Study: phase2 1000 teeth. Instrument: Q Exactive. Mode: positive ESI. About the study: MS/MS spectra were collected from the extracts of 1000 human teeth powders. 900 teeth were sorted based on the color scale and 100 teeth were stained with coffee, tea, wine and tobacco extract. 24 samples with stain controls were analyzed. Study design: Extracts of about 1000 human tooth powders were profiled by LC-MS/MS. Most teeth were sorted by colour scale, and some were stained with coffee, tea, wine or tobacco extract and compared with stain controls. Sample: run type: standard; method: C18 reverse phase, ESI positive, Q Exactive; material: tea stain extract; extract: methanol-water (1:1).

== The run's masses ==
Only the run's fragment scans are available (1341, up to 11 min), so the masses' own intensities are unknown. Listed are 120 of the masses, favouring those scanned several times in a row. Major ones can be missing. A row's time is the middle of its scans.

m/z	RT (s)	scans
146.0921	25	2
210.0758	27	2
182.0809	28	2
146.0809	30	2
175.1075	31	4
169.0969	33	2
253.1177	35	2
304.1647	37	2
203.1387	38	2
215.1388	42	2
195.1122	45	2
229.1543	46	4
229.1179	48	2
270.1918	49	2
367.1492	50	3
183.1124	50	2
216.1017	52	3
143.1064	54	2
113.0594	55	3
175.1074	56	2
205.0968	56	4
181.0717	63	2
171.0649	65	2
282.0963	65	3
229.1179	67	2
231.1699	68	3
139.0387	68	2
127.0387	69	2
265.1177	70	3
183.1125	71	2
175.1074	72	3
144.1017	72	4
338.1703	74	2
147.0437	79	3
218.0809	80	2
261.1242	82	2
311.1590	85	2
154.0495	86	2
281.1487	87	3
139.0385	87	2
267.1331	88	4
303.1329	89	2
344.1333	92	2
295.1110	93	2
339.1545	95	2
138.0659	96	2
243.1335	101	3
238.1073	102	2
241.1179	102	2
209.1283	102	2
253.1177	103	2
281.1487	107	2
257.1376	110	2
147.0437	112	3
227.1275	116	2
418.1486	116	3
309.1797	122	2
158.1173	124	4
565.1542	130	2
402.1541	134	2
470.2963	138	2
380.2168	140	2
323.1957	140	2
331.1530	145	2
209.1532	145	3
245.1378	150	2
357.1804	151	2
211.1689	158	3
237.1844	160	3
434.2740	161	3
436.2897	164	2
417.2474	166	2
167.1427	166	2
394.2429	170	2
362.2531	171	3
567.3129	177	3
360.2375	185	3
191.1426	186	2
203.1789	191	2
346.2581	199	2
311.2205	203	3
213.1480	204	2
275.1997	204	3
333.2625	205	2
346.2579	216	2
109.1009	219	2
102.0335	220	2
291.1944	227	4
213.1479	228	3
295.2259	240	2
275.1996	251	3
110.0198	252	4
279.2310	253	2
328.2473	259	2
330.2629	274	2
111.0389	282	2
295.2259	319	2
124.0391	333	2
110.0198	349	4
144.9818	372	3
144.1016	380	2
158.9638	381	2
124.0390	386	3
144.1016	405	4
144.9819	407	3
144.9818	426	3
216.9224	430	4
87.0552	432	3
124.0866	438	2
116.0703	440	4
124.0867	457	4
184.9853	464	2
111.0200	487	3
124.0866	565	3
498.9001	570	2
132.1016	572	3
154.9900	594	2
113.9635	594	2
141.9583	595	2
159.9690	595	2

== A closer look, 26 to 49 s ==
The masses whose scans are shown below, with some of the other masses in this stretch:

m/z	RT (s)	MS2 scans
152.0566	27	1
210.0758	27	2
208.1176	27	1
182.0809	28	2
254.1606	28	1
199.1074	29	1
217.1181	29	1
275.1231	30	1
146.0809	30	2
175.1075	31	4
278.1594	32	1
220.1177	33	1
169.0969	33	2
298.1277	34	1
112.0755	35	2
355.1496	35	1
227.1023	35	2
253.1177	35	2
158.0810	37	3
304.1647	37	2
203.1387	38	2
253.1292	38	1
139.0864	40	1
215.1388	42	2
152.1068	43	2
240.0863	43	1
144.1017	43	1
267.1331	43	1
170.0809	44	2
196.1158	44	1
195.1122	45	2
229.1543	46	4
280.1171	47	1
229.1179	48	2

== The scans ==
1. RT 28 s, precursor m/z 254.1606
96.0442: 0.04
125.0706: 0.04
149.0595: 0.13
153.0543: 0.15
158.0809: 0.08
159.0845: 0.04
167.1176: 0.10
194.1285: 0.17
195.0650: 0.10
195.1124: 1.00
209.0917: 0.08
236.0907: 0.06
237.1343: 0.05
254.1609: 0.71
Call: [M+H]+ of C11H19N5O2; a weak lead is Verpacamide A, NC(N)=NCCCC1NC(=O)C2CCCN2C1=O or something close to it. (p = 0.56).
Assigned peaks:
m/z 254.1609 precursor
m/z 237.1343 C11H17N4O2+
m/z 195.1124 C10H15N2O2+
m/z 194.1285 C10H16N3O+
m/z 167.1176 C9H15N2O+

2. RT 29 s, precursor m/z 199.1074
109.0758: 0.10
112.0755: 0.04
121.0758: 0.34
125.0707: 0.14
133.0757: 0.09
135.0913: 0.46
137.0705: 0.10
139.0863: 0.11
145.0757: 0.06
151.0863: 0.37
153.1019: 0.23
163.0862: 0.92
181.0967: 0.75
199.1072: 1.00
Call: Likely formula C9H14N2O3 ([M+H]+, ion C9H15N2O3+). (p = 0.98).
Chance of each structure for C9H14N2O3 [M+H]+:
2-Methyl-3-(2',3',4'-trihydroxybutyl)pyrazine, Cc1nccnc1CC(O)C(O)CO 0.26
4-(6-methylpyrazin-2-yl)butane-1,2,3-triol, Cc1cncc(CC(O)C(O)CO)n1 0.22
something else 0.52
Assigned peaks:
m/z 199.1072 precursor
m/z 181.0967 C9H13N2O2+
m/z 163.0862 C9H11N2O+
m/z 153.1019 C8H13N2O+
m/z 151.0863 C8H11N2O+
m/z 145.0757 C9H9N2+
m/z 139.0863 C7H11N2O+
m/z 137.0705 C7H9N2O+
m/z 135.0913 C8H11N2+
m/z 133.0757 C8H9N2+
m/z 125.0707 C6H9N2O+
m/z 121.0758 C7H9N2+
m/z 109.0758 C6H9N2+

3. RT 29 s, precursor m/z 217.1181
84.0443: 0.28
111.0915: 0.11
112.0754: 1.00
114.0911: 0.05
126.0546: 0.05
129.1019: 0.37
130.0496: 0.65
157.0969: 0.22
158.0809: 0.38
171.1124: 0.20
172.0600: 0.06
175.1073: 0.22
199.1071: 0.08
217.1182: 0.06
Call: Tentatively N-acetyltheanine, CCNC(=O)CCC(NC(C)=O)C(=O)O (C9H16N2O4, [M+H]+). (p = 0.52).
Chance of each structure for C9H16N2O4 [M+H]+:
N-acetyltheanine, CCNC(=O)CCC(NC(C)=O)C(=O)O 0.52
something else 0.48
Assigned peaks:
m/z 217.1182 precursor
m/z 199.1071 C9H15N2O3+
m/z 175.1073 C7H15N2O3+
m/z 172.0600 C7H10NO4+
m/z 171.1124 C8H15N2O2+
m/z 158.0809 C7H12NO3+
m/z 157.0969 C7H13N2O2+
m/z 130.0496 C5H8NO3+
m/z 129.1019 C6H13N2O+
m/z 126.0546 C6H8NO2+
m/z 114.0911 C6H12NO+
m/z 112.0754 C6H10NO+
m/z 111.0915 C6H11N2+
m/z 84.0443 C4H6NO+

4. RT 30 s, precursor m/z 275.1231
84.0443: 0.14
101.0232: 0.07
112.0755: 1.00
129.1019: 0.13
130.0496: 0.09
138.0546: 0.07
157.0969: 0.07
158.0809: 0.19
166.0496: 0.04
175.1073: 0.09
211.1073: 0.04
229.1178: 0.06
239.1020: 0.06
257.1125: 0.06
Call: Likely CCNC(=O)CCC(NC(=O)CCC(=O)O)C(=O)O (C11H18N2O6, [M+H]+). (p = 0.76).
Chance of each structure for C11H18N2O6 [M+H]+:
CCNC(=O)CCC(NC(=O)CCC(=O)O)C(=O)O 0.76
something else 0.24
Assigned peaks:
m/z 257.1125 C11H17N2O5+
m/z 239.1020 C11H15N2O4+
m/z 229.1178 C10H17N2O4+
m/z 211.1073 C10H15N2O3+
m/z 175.1073 C7H15N2O3+
m/z 166.0496 C8H8NO3+
m/z 158.0809 C7H12NO3+
m/z 157.0969 C7H13N2O2+
m/z 138.0546 C7H8NO2+
m/z 130.0496 C5H8NO3+
m/z 129.1019 C6H13N2O+
m/z 112.0755 C6H10NO+
m/z 101.0232 C4H5O3+
m/z 84.0443 C4H6NO+

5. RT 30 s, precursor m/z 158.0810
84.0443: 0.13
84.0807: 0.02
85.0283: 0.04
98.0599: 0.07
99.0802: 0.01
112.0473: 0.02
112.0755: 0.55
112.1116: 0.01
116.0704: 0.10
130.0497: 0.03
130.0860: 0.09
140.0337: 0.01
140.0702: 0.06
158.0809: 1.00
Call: The ion is C7H12NO3+. (p = 1.00). Likely class: Carboxylic acids and derivatives. Possibly formed in the source.
Assigned peaks:
m/z 158.0809 precursor
m/z 140.0702 C7H10NO2+
m/z 130.0860 C6H12NO2+
m/z 130.0497 C5H8NO3+
m/z 116.0704 C5H10NO2+
m/z 112.0755 C6H10NO+
m/z 98.0599 C5H8NO+
m/z 85.0283 C4H5O2+
m/z 84.0443 C4H6NO+

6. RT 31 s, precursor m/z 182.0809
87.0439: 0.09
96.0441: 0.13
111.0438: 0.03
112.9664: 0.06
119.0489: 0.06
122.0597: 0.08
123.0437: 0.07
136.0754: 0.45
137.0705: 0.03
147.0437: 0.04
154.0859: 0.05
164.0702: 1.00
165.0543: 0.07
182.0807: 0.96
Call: Likely formula C9H11NO3 ([M+H]+, ion C9H12NO3+). (p = 0.94).
Assigned peaks:
m/z 182.0807 precursor
m/z 165.0543 C9H9O3+
m/z 164.0702 C9H10NO2+
m/z 154.0859 C8H12NO2+
m/z 136.0754 C8H10NO+
m/z 123.0437 C7H7O2+
m/z 122.0597 C7H8NO+
m/z 119.0489 C8H7O+
m/z 96.0441 C5H6NO+
m/z 87.0439 C4H7O2+

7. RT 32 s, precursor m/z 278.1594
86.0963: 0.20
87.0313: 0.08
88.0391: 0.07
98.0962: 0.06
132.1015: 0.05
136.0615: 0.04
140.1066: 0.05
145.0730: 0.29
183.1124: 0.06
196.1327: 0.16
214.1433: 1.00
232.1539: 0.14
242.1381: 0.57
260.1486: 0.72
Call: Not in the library, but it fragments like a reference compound (CC(C)CC(NC(C=O)C(O)C(O)C(O)CO)C(=O)O) offset by -15.9949 = -O. Formula C12H23NO6, [M+H]+. The link is tentative.
Assigned peaks:
m/z 260.1486 C12H22NO5+
m/z 242.1381 C12H20NO4+
m/z 232.1539 C11H22NO4+
m/z 214.1433 C11H20NO3+
m/z 196.1327 C11H18NO2+
m/z 140.1066 C8H14NO+
m/z 132.1015 C6H14NO2+
m/z 86.0963 C5H12N+

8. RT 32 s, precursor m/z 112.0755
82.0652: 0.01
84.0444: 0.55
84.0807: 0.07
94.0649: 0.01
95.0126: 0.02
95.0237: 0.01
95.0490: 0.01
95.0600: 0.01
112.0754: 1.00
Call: The ion is C6H10NO+. (p = 1.00).
Assigned peaks:
m/z 112.0754 precursor
m/z 84.0807 C5H10N+
m/z 84.0444 C4H6NO+

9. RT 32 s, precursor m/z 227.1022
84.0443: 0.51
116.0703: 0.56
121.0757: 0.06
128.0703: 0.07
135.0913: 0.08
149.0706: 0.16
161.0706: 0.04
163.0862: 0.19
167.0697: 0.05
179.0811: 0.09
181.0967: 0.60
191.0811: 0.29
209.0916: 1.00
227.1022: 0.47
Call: [M+H]+ of C10H14N2O4; a weak lead is PyroGlu-Pro, O=C1CCC(C(=O)N2CCCC2C(=O)O)N1 or something close to it. (p = 0.51).
Assigned peaks:
m/z 227.1022 precursor
m/z 209.0916 C10H13N2O3+
m/z 191.0811 C10H11N2O2+
m/z 181.0967 C9H13N2O2+
m/z 179.0811 C9H11N2O2+
m/z 167.0697 C9H11O3+
m/z 163.0862 C9H11N2O+
m/z 149.0706 C8H9N2O+
m/z 135.0913 C8H11N2+
m/z 128.0703 C6H10NO2+
m/z 121.0757 C7H9N2+
m/z 116.0703 C5H10NO2+
m/z 84.0443 C4H6NO+

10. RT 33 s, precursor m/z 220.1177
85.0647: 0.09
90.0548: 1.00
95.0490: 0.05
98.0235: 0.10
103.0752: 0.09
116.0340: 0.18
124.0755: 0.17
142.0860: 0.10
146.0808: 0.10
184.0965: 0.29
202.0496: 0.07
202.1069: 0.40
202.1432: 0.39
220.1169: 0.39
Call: Level 2: pantothenic acid | C9H17NO5 | [M+H]+ | CC(C)(CO)C(O)C(=O)NCCC(=O)O.
Assigned peaks:
m/z 220.1169 precursor
m/z 202.1069 C9H16NO4+
m/z 184.0965 C9H14NO3+
m/z 142.0860 C7H12NO2+
m/z 124.0755 C7H10NO+
m/z 116.0340 C4H6NO3+
m/z 103.0752 C5H11O2+
m/z 98.0235 C4H4NO2+
m/z 95.0490 C6H7O+
m/z 90.0548 C3H8NO2+
m/z 85.0647 C5H9O+

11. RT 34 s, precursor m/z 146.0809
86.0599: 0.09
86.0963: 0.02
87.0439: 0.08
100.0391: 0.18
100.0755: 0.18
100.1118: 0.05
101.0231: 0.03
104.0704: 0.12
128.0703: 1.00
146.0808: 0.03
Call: The ion is C6H12NO3+. Possibly formed in the source. (p = 1.00).
Assigned peaks:
m/z 146.0808 precursor
m/z 128.0703 C6H10NO2+
m/z 104.0704 C4H10NO2+
m/z 100.0755 C5H10NO+
m/z 100.0391 C4H6NO2+
m/z 87.0439 C4H7O2+
m/z 86.0599 C4H8NO+

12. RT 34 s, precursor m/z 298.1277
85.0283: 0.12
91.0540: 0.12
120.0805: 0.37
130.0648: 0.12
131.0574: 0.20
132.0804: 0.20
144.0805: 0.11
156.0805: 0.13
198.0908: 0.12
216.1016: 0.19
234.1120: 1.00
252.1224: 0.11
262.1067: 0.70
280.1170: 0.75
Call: Level 3: related to the [M+H]+ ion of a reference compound, O=CC(NC(Cc1ccccc1)C(=O)O)C(O)C(O)C(O)CO, with -CH2O (-30.0106 Da). That gives C14H19NO6 ([M+H]+). The formula is firmer than the structure.
Assigned peaks:
m/z 280.1170 C14H18NO5+
m/z 262.1067 C14H16NO4+
m/z 252.1224 C13H18NO4+
m/z 234.1120 C13H16NO3+
m/z 216.1016 C13H14NO2+
m/z 198.0908 C13H12NO+
m/z 156.0805 C11H10N+
m/z 144.0805 C10H10N+
m/z 132.0804 C9H10N+
m/z 130.0648 C9H8N+
m/z 120.0805 C8H10N+
m/z 91.0540 C7H7+
m/z 85.0283 C4H5O2+

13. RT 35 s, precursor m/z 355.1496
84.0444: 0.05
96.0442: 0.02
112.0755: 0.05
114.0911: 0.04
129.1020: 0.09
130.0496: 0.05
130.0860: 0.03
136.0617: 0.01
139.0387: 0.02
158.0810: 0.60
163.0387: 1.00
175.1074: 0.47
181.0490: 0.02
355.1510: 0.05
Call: Ion C16H23N2O7+; neutral C16H22N2O7, RDBE 7; structure open.
Assigned peaks:
m/z 355.1510 precursor
m/z 175.1074 C7H15N2O3+
m/z 163.0387 C9H7O3+
m/z 158.0810 C7H12NO3+
m/z 130.0496 C5H8NO3+
m/z 129.1020 C6H13N2O+
m/z 112.0755 C6H10NO+
m/z 84.0444 C4H6NO+

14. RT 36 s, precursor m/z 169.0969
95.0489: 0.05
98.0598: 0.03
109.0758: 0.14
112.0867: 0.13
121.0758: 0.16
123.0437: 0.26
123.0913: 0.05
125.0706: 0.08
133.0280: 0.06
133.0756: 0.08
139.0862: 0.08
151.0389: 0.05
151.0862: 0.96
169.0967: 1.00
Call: Likely formula C8H12N2O2 ([M+H]+, ion C8H13N2O2+). (p = 0.94).
Chance of each structure for C8H12N2O2 [M+H]+:
2-[5-(2-hydroxyethyl)pyrazin-2-yl]ethanol, OCCc1cnc(CCO)cn1 0.05
Cc1cncc(CC(O)CO)n1 (in silico) 0.04
Cc1cnc(CC(O)CO)cn1 (in silico) 0.04
something else 0.87
Assigned peaks:
m/z 169.0967 precursor
m/z 151.0862 C8H11N2O+
m/z 139.0862 C7H11N2O+
m/z 133.0756 C8H9N2+
m/z 125.0706 C6H9N2O+
m/z 123.0913 C7H11N2+
m/z 123.0437 C7H7O2+
m/z 121.0758 C7H9N2+
m/z 109.0758 C6H9N2+
m/z 95.0489 C6H7O+

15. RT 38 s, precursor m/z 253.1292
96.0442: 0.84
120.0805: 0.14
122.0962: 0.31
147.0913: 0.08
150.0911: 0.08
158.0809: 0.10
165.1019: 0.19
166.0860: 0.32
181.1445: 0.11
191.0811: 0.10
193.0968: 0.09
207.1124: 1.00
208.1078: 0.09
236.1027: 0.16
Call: Likely formula C11H16N4O3 ([M+H]+, ion C11H17N4O3+). (p = 0.77).
Assigned peaks:
m/z 236.1027 C11H14N3O3+
m/z 208.1078 C10H14N3O2+
m/z 193.0968 C10H13N2O2+
m/z 191.0811 C10H11N2O2+
m/z 181.1445 C9H17N4+
m/z 166.0860 C9H12NO2+
m/z 165.1019 C9H13N2O+
m/z 158.0809 C7H12NO3+
m/z 150.0911 C9H12NO+
m/z 147.0913 C9H11N2+
m/z 122.0962 C8H12N+
m/z 120.0805 C8H10N+
m/z 96.0442 C5H6NO+

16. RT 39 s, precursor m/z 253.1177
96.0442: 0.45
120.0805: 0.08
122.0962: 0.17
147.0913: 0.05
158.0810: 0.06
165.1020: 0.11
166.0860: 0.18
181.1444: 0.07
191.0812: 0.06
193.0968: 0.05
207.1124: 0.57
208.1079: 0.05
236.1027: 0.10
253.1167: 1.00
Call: The ion is C12H17N2O4+. (p = 0.99). Likely class: Carboxylic acids and derivatives.
Assigned peaks:
m/z 253.1167 precursor
m/z 207.1124 C11H15N2O2+
m/z 193.0968 C10H13N2O2+
m/z 191.0812 C10H11N2O2+
m/z 166.0860 C9H12NO2+
m/z 165.1020 C9H13N2O+
m/z 158.0810 C7H12NO3+
m/z 147.0913 C9H11N2+
m/z 122.0962 C8H12N+
m/z 120.0805 C8H10N+
m/z 96.0442 C5H6NO+

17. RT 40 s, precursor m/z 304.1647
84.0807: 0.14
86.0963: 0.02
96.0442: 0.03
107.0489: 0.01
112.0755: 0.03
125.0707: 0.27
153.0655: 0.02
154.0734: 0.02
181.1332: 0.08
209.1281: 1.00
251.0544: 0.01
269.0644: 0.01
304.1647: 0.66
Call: Formula only (level 4): C16H21N3O3, [M+H]+.
Assigned peaks:
m/z 304.1647 precursor
m/z 209.1281 C11H17N2O2+
m/z 181.1332 C10H17N2O+
m/z 125.0707 C6H9N2O+
m/z 84.0807 C5H10N+

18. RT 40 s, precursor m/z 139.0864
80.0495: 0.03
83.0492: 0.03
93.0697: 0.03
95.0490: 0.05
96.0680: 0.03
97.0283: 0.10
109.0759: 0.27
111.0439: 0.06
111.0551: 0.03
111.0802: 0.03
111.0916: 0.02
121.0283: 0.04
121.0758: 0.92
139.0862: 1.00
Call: Likely formula C7H10N2O ([M+H]+, ion C7H11N2O+). (p = 0.90).
Chance of each structure for C7H10N2O [M+H]+:
2-(3-methylpyrazin-2-yl)ethanol, Cc1nccnc1CCO 0.30
2-(6-methylpyrazin-2-yl)ethanol, Cc1cncc(CCO)n1 0.21
2-(5-methylpyrazin-2-yl)ethanol, Cc1cnc(CCO)cn1 0.05
3-(2-methyl-1H-imidazol-5-yl)prop-2-en-1-ol, Cc1ncc(C=CCO)[nH]1 0.03
something else 0.41
Assigned peaks:
m/z 139.0862 precursor
m/z 121.0758 C7H9N2+
m/z 109.0759 C6H9N2+
m/z 95.0490 C6H7O+

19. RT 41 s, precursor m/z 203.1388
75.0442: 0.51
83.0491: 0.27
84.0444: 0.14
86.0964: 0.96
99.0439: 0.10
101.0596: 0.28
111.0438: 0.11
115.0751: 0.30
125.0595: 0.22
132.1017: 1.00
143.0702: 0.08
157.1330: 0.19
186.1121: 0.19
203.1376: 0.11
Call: Likely formula C9H18N2O3 ([M+H]+, ion C9H19N2O3+). (p = 0.93).
Chance of each structure for C9H18N2O3 [M+H]+:
Ala-Ile, CCC(C)C(NC(=O)C(C)N)C(=O)O 0.12
Ala-Leu, CC(C)CC(NC(=O)C(C)N)C(=O)O 0.10
something else 0.78
Assigned peaks:
m/z 203.1376 precursor
m/z 186.1121 C9H16NO3+
m/z 157.1330 C8H17N2O+
m/z 143.0702 C7H11O3+
m/z 132.1017 C6H14NO2+
m/z 125.0595 C7H9O2+
m/z 115.0751 C6H11O2+
m/z 111.0438 C6H7O2+
m/z 101.0596 C5H9O2+
m/z 99.0439 C5H7O2+
m/z 86.0964 C5H12N+
m/z 84.0444 C4H6NO+
m/z 83.0491 C5H7O+
m/z 75.0442 C3H7O2+

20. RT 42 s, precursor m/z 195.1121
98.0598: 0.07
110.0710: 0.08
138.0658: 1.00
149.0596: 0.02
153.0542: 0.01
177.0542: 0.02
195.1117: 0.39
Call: Ion formula probably C10H15N2O2+. A better scan would help confirm this.

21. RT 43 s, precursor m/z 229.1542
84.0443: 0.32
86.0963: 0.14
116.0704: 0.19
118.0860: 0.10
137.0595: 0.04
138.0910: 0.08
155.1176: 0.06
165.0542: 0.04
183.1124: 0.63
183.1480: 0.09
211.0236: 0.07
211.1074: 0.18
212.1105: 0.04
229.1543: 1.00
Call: Likely formula C11H20N2O3 ([M+H]+, ion C11H21N2O3+). (p = 0.96). Likely class: Carboxylic acids and derivatives.
Assigned peaks:
m/z 229.1543 precursor
m/z 183.1480 C10H19N2O+
m/z 183.1124 C9H15N2O2+
m/z 155.1176 C8H15N2O+
m/z 138.0910 C8H12NO+
m/z 137.0595 C8H9O2+
m/z 118.0860 C5H12NO2+
m/z 116.0704 C5H10NO2+
m/z 86.0963 C5H12N+
m/z 84.0443 C4H6NO+

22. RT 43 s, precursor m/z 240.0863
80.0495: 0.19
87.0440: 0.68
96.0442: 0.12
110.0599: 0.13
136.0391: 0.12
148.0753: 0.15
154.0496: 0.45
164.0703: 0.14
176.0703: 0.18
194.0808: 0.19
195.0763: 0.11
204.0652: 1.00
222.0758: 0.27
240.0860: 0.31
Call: Likely formula C11H13NO5 ([M+H]+, ion C11H14NO5+). (p = 0.95).
Chance of each structure for C11H13NO5 [M+H]+:
O=C(O)CCCNc1cc(C(=O)O)ccc1O (in silico) 0.13
Nc1ccc(C(=O)O)cc1OCCCC(=O)O (in silico) 0.04
something else 0.83
Assigned peaks:
m/z 240.0860 precursor
m/z 222.0758 C11H12NO4+
m/z 204.0652 C11H10NO3+
m/z 194.0808 C10H12NO3+
m/z 176.0703 C10H10NO2+
m/z 164.0703 C9H10NO2+
m/z 154.0496 C7H8NO3+
m/z 148.0753 C9H10NO+
m/z 136.0391 C7H6NO2+
m/z 110.0599 C6H8NO+
m/z 96.0442 C5H6NO+
m/z 87.0440 C4H7O2+
m/z 80.0495 C5H6N+

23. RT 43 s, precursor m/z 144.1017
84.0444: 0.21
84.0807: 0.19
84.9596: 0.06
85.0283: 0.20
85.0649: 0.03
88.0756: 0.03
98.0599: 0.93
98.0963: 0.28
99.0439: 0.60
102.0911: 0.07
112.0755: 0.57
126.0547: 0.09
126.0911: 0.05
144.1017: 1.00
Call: The ion is C7H14NO2+. (p = 0.99).
Assigned peaks:
m/z 144.1017 precursor
m/z 126.0911 C7H12NO+
m/z 112.0755 C6H10NO+
m/z 102.0911 C5H12NO+
m/z 99.0439 C5H7O2+
m/z 98.0963 C6H12N+
m/z 98.0599 C5H8NO+
m/z 85.0283 C4H5O2+
m/z 84.0807 C5H10N+
m/z 84.0444 C4H6NO+

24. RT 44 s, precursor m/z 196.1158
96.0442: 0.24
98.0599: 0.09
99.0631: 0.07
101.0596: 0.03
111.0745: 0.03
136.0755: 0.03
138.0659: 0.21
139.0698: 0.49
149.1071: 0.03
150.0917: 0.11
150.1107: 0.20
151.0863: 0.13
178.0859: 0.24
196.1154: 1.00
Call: Ion formula probably C10H15N2O2+. What was isolated is the M+1 isotope of that ion.

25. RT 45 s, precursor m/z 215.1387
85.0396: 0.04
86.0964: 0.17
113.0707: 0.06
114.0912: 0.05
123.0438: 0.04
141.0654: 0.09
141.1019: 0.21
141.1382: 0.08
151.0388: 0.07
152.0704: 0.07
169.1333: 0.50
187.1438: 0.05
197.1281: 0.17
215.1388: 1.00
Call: Likely formula C10H18N2O3 ([M+H]+, ion C10H19N2O3+). (p = 0.90).
Chance of each structure for C10H18N2O3 [M+H]+:
CC(C)CC1NC(=O)C(C(C)O)NC1=O 0.19
3-butan-2-yl-6-(1-hydroxyethyl)piperazine-2,5-dione, CCC(C)C1NC(=O)C(C(C)O)NC1=O (in silico) 0.05
something else 0.76
Assigned peaks:
m/z 215.1388 precursor
m/z 197.1281 C10H17N2O2+
m/z 187.1438 C9H19N2O2+
m/z 169.1333 C9H17N2O+
m/z 152.0704 C8H10NO2+
m/z 141.1382 C8H17N2+
m/z 141.1019 C7H13N2O+
m/z 141.0654 C6H9N2O2+
m/z 123.0438 C7H7O2+
m/z 114.0912 C6H12NO+
m/z 113.0707 C5H9N2O+
m/z 86.0964 C5H12N+
m/z 85.0396 C3H5N2O+

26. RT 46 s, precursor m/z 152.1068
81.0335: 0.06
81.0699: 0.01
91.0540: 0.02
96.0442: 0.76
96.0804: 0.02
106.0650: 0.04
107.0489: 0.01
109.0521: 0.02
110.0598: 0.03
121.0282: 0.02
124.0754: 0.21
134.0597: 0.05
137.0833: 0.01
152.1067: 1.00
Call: The ion is C9H14NO+. (p = 1.00).
Chance of each structure for C9H13NO [M+H]+:
N-butyl-1-(furan-2-yl)methanimine, CCCCN=Cc1ccco1 0.09
1-(furan-2-yl)-N-isobutylmethanimine, CC(C)CN=Cc1ccco1 0.03
something else 0.88
Assigned peaks:
m/z 152.1067 precursor
m/z 124.0754 C7H10NO+
m/z 106.0650 C7H8N+
m/z 96.0442 C5H6NO+
m/z 81.0335 C5H5O+

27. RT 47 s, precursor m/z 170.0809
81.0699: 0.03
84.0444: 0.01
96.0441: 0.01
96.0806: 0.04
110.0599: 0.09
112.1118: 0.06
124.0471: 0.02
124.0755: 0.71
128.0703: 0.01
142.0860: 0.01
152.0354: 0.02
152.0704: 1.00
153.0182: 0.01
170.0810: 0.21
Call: Likely formula C8H11NO3 ([M+H]+, ion C8H12NO3+). (p = 0.78).
Assigned peaks:
m/z 170.0810 precursor
m/z 152.0704 C8H10NO2+
m/z 124.0755 C7H10NO+
m/z 110.0599 C6H8NO+
m/z 96.0806 C6H10N+

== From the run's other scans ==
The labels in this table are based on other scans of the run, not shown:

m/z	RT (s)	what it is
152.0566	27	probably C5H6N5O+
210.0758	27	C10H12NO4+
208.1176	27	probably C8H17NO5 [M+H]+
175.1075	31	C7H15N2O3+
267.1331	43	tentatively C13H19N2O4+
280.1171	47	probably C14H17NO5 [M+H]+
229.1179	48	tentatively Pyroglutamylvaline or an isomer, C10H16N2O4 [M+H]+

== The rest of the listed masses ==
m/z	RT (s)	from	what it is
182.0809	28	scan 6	probably C9H11NO3 [M+H]+
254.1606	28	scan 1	tentatively Verpacamide A or an isomer, C11H19N5O2 [M+H]+
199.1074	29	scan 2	probably C9H14N2O3 [M+H]+
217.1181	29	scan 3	tentatively N-acetyltheanine, C9H16N2O4 [M+H]+
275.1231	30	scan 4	likely CCNC(=O)CCC(NC(=O)CCC(=O)O)C(=O)O, C11H18N2O6 [M+H]+
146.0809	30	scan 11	C6H12NO3+
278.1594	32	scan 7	probably C12H23NO6 [M+H]+
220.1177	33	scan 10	putatively pantothenic acid, C9H17NO5 [M+H]+
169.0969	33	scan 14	probably C8H12N2O2 [M+H]+
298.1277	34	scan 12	probably C14H19NO6 [M+H]+
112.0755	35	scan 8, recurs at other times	C6H10NO+ (perhaps background, or a peak's tail)
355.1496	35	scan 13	C16H23N2O7+
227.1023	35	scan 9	tentatively PyroGlu-Pro or an isomer, C10H14N2O4 [M+H]+
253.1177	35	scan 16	C12H17N2O4+
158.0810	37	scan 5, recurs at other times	C7H12NO3+ (perhaps background, or a peak's tail)
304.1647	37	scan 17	probably C16H21N3O3 [M+H]+
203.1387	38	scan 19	probably C9H18N2O3 [M+H]+
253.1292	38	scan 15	probably C11H16N4O3 [M+H]+
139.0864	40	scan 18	probably C7H10N2O [M+H]+
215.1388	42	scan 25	probably C10H18N2O3 [M+H]+
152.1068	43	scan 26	C9H14NO+
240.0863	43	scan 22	probably C11H13NO5 [M+H]+
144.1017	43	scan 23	C7H14NO2+
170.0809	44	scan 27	probably C8H11NO3 [M+H]+
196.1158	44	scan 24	perhaps an isotope peak of C10H15N2O2+
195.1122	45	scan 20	tentatively C10H15N2O2+
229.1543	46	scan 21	probably C11H20N2O3 [M+H]+